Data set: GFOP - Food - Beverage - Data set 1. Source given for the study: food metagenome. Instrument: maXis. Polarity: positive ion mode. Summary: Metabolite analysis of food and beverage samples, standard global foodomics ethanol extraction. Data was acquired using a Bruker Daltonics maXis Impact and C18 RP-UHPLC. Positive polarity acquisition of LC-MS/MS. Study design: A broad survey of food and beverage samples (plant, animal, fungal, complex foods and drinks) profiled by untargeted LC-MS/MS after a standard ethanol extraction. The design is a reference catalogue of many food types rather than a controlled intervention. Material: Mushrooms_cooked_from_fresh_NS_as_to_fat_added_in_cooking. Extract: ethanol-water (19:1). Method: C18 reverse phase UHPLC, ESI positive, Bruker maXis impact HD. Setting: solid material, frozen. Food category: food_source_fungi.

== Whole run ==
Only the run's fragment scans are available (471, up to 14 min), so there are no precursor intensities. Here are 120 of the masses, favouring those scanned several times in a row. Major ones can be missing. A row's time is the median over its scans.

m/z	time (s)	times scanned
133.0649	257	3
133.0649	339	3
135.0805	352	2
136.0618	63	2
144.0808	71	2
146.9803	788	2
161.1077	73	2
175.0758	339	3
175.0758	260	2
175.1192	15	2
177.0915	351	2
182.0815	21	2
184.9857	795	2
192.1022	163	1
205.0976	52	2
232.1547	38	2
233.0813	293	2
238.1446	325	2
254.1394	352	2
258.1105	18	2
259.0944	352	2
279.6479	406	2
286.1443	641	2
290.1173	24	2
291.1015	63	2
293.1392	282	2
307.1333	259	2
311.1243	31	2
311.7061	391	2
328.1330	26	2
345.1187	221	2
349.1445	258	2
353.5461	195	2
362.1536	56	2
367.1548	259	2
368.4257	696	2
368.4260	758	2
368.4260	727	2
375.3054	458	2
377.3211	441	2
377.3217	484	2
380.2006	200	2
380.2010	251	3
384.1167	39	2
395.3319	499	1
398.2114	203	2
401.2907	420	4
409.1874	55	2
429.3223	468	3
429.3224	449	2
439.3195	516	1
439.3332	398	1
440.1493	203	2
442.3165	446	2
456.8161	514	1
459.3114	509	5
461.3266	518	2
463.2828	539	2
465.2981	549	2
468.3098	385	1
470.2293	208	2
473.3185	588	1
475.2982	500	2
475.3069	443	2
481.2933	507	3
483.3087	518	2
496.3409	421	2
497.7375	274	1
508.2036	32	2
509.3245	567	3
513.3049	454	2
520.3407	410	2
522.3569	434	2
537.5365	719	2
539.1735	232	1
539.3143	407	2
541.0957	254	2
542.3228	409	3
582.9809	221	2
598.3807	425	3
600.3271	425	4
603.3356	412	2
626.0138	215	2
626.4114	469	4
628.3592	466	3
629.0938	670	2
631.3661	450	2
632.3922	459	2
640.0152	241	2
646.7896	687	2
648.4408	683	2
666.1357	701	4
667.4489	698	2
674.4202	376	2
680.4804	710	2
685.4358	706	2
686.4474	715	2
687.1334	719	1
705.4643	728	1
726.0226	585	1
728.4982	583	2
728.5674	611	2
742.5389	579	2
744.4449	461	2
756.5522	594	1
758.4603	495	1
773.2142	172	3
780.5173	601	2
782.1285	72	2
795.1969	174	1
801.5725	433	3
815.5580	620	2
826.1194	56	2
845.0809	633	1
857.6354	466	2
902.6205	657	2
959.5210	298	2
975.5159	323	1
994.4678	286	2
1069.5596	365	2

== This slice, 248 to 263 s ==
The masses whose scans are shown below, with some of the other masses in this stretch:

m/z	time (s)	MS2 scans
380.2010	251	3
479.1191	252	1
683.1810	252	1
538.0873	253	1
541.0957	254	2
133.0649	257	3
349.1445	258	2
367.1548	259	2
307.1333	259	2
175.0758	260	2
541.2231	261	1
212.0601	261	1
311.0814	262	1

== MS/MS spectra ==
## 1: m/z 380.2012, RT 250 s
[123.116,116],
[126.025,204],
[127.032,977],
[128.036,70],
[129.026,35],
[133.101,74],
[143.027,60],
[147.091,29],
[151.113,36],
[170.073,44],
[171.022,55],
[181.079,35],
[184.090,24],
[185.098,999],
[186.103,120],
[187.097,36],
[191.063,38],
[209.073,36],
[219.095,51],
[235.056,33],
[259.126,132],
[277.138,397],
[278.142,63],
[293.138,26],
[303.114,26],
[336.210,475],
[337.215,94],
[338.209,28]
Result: Neutral losses: CO2 to 336.210. Fragments with one fitting formula: 133.101 C10H13+. Formula candidates: C19H30N3O3S+, score 0.25. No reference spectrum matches.

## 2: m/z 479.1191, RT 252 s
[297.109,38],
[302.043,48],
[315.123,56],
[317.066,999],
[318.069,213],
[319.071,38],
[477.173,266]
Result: The ion is C22H23O12+. Likely class: Flavonoids.
Peaks:
- 317.066 C16H13O7+
- 315.123 C18H19O5+

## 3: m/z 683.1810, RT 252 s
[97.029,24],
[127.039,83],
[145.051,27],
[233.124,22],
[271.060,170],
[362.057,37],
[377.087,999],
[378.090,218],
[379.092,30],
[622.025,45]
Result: Ion C30H35O18+, likely [M+H]+ of C30H34O18; structure open.
Peaks:
- 377.087 C18H17O9+
- 271.060 C15H11O5+
- 127.039 C6H7O3+

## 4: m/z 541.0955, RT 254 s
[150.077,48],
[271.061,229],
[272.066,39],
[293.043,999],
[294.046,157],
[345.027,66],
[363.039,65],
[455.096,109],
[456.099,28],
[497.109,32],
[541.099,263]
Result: Likely Malonylgenistin, O=C(O)CC(=O)OCC1OC(Oc2cc(O)c3c(=O)c(-c4ccc(O)cc4)coc3c2)C(O)C(O)C1O or a close isomer (C24H22O13, [M+Na]+).
Chance of each structure for C24H22O13 [M+Na]+:
- Malonylgenistin, O=C(O)CC(=O)OCC1OC(Oc2cc(O)c3c(=O)c(-c4ccc(O)cc4)coc3c2)C(O)C(O)C1O: 23%
- O=C(O)CC(=O)OCC1OC(Oc2cc(O)c3c(=O)cc(-c4ccc(O)cc4)oc3c2)C(O)C(O)C1O: 16%
- none of these: 61%
Peaks:
- 541.099 C24H22NaO13+ (precursor)
- 455.096 C21H20NaO10+ (loss of C3H2O3)
- 293.043 C15H10NaO5+
- 271.061 C15H11O5+

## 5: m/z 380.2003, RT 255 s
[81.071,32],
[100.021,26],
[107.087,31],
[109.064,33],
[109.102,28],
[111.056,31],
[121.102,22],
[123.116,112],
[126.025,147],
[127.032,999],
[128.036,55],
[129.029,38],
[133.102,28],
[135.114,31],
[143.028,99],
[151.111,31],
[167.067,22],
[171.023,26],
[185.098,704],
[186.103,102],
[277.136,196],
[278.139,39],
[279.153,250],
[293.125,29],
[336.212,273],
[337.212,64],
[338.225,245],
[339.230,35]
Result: Formula candidates: C19H30N3O3S+, score 0.13. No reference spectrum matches.

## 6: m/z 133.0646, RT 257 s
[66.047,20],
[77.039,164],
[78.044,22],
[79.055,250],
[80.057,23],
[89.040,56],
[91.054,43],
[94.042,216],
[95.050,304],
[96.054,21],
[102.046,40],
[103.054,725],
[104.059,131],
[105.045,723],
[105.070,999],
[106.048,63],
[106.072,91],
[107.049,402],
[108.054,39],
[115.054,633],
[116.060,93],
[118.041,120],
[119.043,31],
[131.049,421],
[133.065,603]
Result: The ion is C9H9O+.
Chance of each structure for C9H8O [M+H]+:
- 2H-1-Benzopyran, C1=Cc2ccccc2OC1: 17%
- 4-prop-2-ynylphenol, C#CCc1ccc(O)cc1: 8%
- none of these: 75%
Peaks:
- 133.065 C9H9O+ (precursor)
- 118.041 C8H6O+•
- 115.054 C9H7+ (loss of H2O)
- 107.049 C7H7O+ (loss of C2H2)
- 105.070 C8H9+ (loss of CO)
- 103.054 C8H7+ (loss of CH2O)
- 95.050 C6H7O+ (loss of C3H2)
- 94.042 C6H6O+•
- 91.054 C7H7+ (loss of C2H2O)
- 79.055 C6H7+ (loss of C3H2O)
- 77.039 C6H5+ (loss of C3H4O)

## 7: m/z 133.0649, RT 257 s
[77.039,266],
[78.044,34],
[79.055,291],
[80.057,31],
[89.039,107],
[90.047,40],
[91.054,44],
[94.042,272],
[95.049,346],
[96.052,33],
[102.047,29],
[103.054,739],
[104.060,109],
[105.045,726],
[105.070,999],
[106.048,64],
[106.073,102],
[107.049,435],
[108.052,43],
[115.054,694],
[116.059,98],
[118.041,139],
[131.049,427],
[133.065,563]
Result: The ion is C9H9O+.
Chance of each structure for C9H8O [M+H]+:
- 2H-1-Benzopyran, C1=Cc2ccccc2OC1: 17%
- 4-prop-2-ynylphenol, C#CCc1ccc(O)cc1: 8%
- none of these: 75%
Peaks:
- 133.065 C9H9O+ (precursor)
- 118.041 C8H6O+•
- 115.054 C9H7+ (loss of H2O)
- 107.049 C7H7O+ (loss of C2H2)
- 105.070 C8H9+ (loss of CO)
- 103.054 C8H7+ (loss of CH2O)
- 95.049 C6H7O+ (loss of C3H2)
- 94.042 C6H6O+•
- 91.054 C7H7+ (loss of C2H2O)
- 89.039 C7H5+ (loss of C2H4O)
- 79.055 C6H7+ (loss of C3H2O)
- 77.039 C6H5+ (loss of C3H4O)

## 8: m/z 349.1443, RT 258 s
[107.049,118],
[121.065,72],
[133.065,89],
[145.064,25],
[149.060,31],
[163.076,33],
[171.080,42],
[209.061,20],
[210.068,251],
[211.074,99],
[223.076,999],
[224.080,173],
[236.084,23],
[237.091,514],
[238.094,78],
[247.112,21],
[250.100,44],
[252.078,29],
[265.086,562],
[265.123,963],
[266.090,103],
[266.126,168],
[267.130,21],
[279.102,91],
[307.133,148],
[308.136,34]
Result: Tentative composition C22H21O4+.
Peaks:
- 307.133 C20H19O3+ (loss of C2H2O)
- 279.102 C18H15O3+ (loss of C4H6O)
- 265.123 C18H17O2+ (loss of C4H4O2)
- 265.086 C17H13O3+ (loss of C5H8O)
- 237.091 C16H13O2+
- 223.076 C15H11O2+
- 210.068 C14H10O2+•
- 171.080 C12H11O+
- 133.065 C9H9O+
- 121.065 C8H9O+
- 107.049 C7H7O+

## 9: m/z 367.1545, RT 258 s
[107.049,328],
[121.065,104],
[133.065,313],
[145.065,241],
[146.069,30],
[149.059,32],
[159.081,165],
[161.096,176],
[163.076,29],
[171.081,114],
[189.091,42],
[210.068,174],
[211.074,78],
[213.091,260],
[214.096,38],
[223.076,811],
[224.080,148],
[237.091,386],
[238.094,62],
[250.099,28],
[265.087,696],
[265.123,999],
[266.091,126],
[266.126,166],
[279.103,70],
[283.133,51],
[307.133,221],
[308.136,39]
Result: Tentative composition C22H23O5+. This ion alone may not settle the call.
Peaks:
- 307.133 C20H19O3+ (loss of C2H4O2)
- 283.133 C18H19O3+ (loss of C4H4O2)
- 279.103 C18H15O3+ (loss of C4H8O2)
- 265.123 C18H17O2+
- 265.087 C17H13O3+
- 237.091 C16H13O2+
- 223.076 C15H11O2+
- 213.091 C14H13O2+
- 210.068 C14H10O2+•
- 189.091 C12H13O2+
- 171.081 C12H11O+
- 161.096 C11H13O+
- 159.081 C11H11O+
- 145.065 C10H9O+
- 133.065 C9H9O+
- 121.065 C8H9O+
- 107.049 C7H7O+

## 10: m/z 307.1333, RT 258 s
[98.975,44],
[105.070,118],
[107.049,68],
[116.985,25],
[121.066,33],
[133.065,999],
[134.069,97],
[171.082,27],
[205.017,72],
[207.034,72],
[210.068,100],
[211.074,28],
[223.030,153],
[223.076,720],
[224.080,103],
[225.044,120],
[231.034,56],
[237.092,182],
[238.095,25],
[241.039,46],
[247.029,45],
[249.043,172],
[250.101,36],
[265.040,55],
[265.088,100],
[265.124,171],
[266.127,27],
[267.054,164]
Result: Tentative composition C20H19O3+.
Peaks:
- 265.124 C18H17O2+ (loss of C2H2O)
- 237.092 C16H13O2+ (loss of C4H6O)
- 223.076 C15H11O2+ (loss of C5H8O)
- 133.065 C9H9O+
- 107.049 C7H7O+
- 105.070 C8H9+

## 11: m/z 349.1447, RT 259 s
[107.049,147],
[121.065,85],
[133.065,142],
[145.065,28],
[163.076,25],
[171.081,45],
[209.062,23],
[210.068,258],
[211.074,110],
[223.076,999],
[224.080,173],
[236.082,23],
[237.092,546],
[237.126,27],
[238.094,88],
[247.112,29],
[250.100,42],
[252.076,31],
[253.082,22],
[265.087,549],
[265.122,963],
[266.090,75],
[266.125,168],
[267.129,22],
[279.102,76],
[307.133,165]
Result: Tentative composition C22H21O4+.
Peaks:
- 307.133 C20H19O3+ (loss of C2H2O)
- 279.102 C18H15O3+ (loss of C4H6O)
- 265.122 C18H17O2+ (loss of C4H4O2)
- 265.087 C17H13O3+ (loss of C5H8O)
- 237.092 C16H13O2+
- 223.076 C15H11O2+
- 210.068 C14H10O2+•
- 171.081 C12H11O+
- 133.065 C9H9O+
- 121.065 C8H9O+
- 107.049 C7H7O+

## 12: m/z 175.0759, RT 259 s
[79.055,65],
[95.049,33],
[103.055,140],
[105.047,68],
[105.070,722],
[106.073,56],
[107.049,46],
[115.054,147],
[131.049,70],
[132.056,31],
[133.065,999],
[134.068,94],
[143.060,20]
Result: The ion is C11H11O2+.
Peaks:
- 133.065 C9H9O+ (loss of C2H2O)
- 131.049 C9H7O+ (loss of C2H4O)
- 115.054 C9H7+ (loss of C2H4O2)
- 107.049 C7H7O+ (loss of C4H4O)
- 105.070 C8H9+ (loss of C3H2O2)
- 103.055 C8H7+ (loss of C3H4O2)
- 79.055 C6H7+ (loss of C5H4O2)

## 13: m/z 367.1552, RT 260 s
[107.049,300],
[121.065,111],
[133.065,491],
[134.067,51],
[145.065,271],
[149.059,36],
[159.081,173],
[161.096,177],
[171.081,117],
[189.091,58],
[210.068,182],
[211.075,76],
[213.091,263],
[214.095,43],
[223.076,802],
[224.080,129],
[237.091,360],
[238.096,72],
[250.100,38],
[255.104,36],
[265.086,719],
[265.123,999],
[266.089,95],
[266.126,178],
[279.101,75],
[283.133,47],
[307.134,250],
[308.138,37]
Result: Tentative composition C22H23O5+. This ion alone may not settle the call.
Peaks:
- 307.134 C20H19O3+ (loss of C2H4O2)
- 283.133 C18H19O3+ (loss of C4H4O2)
- 279.101 C18H15O3+ (loss of C4H8O2)
- 265.123 C18H17O2+
- 265.086 C17H13O3+
- 237.091 C16H13O2+
- 223.076 C15H11O2+
- 213.091 C14H13O2+
- 211.075 C14H11O2+
- 210.068 C14H10O2+•
- 189.091 C12H13O2+
- 171.081 C12H11O+
- 161.096 C11H13O+
- 159.081 C11H11O+
- 145.065 C10H9O+
- 133.065 C9H9O+
- 121.065 C8H9O+
- 107.049 C7H7O+

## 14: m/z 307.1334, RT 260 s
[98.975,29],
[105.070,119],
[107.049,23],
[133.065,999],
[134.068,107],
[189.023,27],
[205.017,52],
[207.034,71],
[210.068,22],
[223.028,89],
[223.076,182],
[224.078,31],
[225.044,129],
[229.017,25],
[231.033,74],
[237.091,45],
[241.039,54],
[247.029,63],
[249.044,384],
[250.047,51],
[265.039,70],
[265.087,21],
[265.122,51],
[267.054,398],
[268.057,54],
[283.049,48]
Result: Tentative composition C20H19O3+.
Peaks:
- 265.122 C18H17O2+ (loss of C2H2O)
- 237.091 C16H13O2+ (loss of C4H6O)
- 223.076 C15H11O2+ (loss of C5H8O)
- 133.065 C9H9O+
- 105.070 C8H9+

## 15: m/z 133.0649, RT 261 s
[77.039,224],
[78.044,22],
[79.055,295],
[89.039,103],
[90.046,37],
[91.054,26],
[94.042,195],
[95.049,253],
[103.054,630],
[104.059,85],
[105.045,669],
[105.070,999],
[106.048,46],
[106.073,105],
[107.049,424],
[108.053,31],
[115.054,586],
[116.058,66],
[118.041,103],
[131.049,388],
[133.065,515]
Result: The ion is C9H9O+.
Peaks:
- 133.065 C9H9O+ (precursor)
- 118.041 C8H6O+•
- 115.054 C9H7+ (loss of H2O)
- 107.049 C7H7O+ (loss of C2H2)
- 105.070 C8H9+ (loss of CO)
- 103.054 C8H7+ (loss of CH2O)
- 95.049 C6H7O+ (loss of C3H2)
- 94.042 C6H6O+•
- 89.039 C7H5+ (loss of C2H4O)
- 79.055 C6H7+ (loss of C3H2O)
- 77.039 C6H5+ (loss of C3H4O)

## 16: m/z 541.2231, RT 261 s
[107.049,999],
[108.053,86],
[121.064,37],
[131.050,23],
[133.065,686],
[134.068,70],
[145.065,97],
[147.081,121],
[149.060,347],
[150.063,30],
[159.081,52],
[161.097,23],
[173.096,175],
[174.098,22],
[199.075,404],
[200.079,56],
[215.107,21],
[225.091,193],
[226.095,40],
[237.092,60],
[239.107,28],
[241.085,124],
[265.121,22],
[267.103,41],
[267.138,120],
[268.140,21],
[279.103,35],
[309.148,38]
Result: Ion C33H33O7+, likely [M+H]+ of C33H32O7; structure open.
Peaks:
- 267.138 C18H19O2+
- 267.103 C17H15O3+
- 241.085 C15H13O3+
- 237.092 C16H13O2+
- 225.091 C15H13O2+
- 199.075 C13H11O2+
- 173.096 C12H13O+
- 159.081 C11H11O+
- 149.060 C9H9O2+
- 147.081 C10H11O+
- 145.065 C10H9O+
- 133.065 C9H9O+
- 107.049 C7H7O+

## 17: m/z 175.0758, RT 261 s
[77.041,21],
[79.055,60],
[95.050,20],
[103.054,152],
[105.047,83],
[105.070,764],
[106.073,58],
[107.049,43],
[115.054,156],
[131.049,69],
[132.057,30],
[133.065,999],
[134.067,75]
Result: The ion is C11H11O2+.
Peaks:
- 133.065 C9H9O+ (loss of C2H2O)
- 131.049 C9H7O+ (loss of C2H4O)
- 115.054 C9H7+ (loss of C2H4O2)
- 107.049 C7H7O+ (loss of C4H4O)
- 105.070 C8H9+ (loss of C3H2O2)
- 103.054 C8H7+ (loss of C3H4O2)
- 79.055 C6H7+ (loss of C5H4O2)

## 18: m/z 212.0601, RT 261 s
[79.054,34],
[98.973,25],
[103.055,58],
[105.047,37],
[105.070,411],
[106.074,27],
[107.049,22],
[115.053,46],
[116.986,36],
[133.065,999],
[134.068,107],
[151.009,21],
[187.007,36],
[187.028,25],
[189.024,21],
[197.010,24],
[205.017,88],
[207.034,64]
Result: Fragments with one fitting formula: 105.070 C8H9+, 103.055 C8H7+. No formula scored well. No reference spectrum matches.

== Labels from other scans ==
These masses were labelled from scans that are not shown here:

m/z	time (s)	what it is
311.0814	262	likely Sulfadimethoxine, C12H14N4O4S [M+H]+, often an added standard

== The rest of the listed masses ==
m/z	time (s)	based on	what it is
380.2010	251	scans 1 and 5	unassigned
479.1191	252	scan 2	C22H23O12+
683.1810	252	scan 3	probably C30H34O18 [M+H]+
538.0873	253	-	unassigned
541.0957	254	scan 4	likely Malonylgenistin or an isomer, C24H22O13 [M+Na]+
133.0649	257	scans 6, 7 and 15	C9H9O+
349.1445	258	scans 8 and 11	tentatively C22H21O4+
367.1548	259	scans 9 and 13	tentatively C22H23O5+
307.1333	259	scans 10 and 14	tentatively C20H19O3+
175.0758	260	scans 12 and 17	C11H11O2+
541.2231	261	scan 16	probably C33H32O7 [M+H]+
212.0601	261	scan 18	unassigned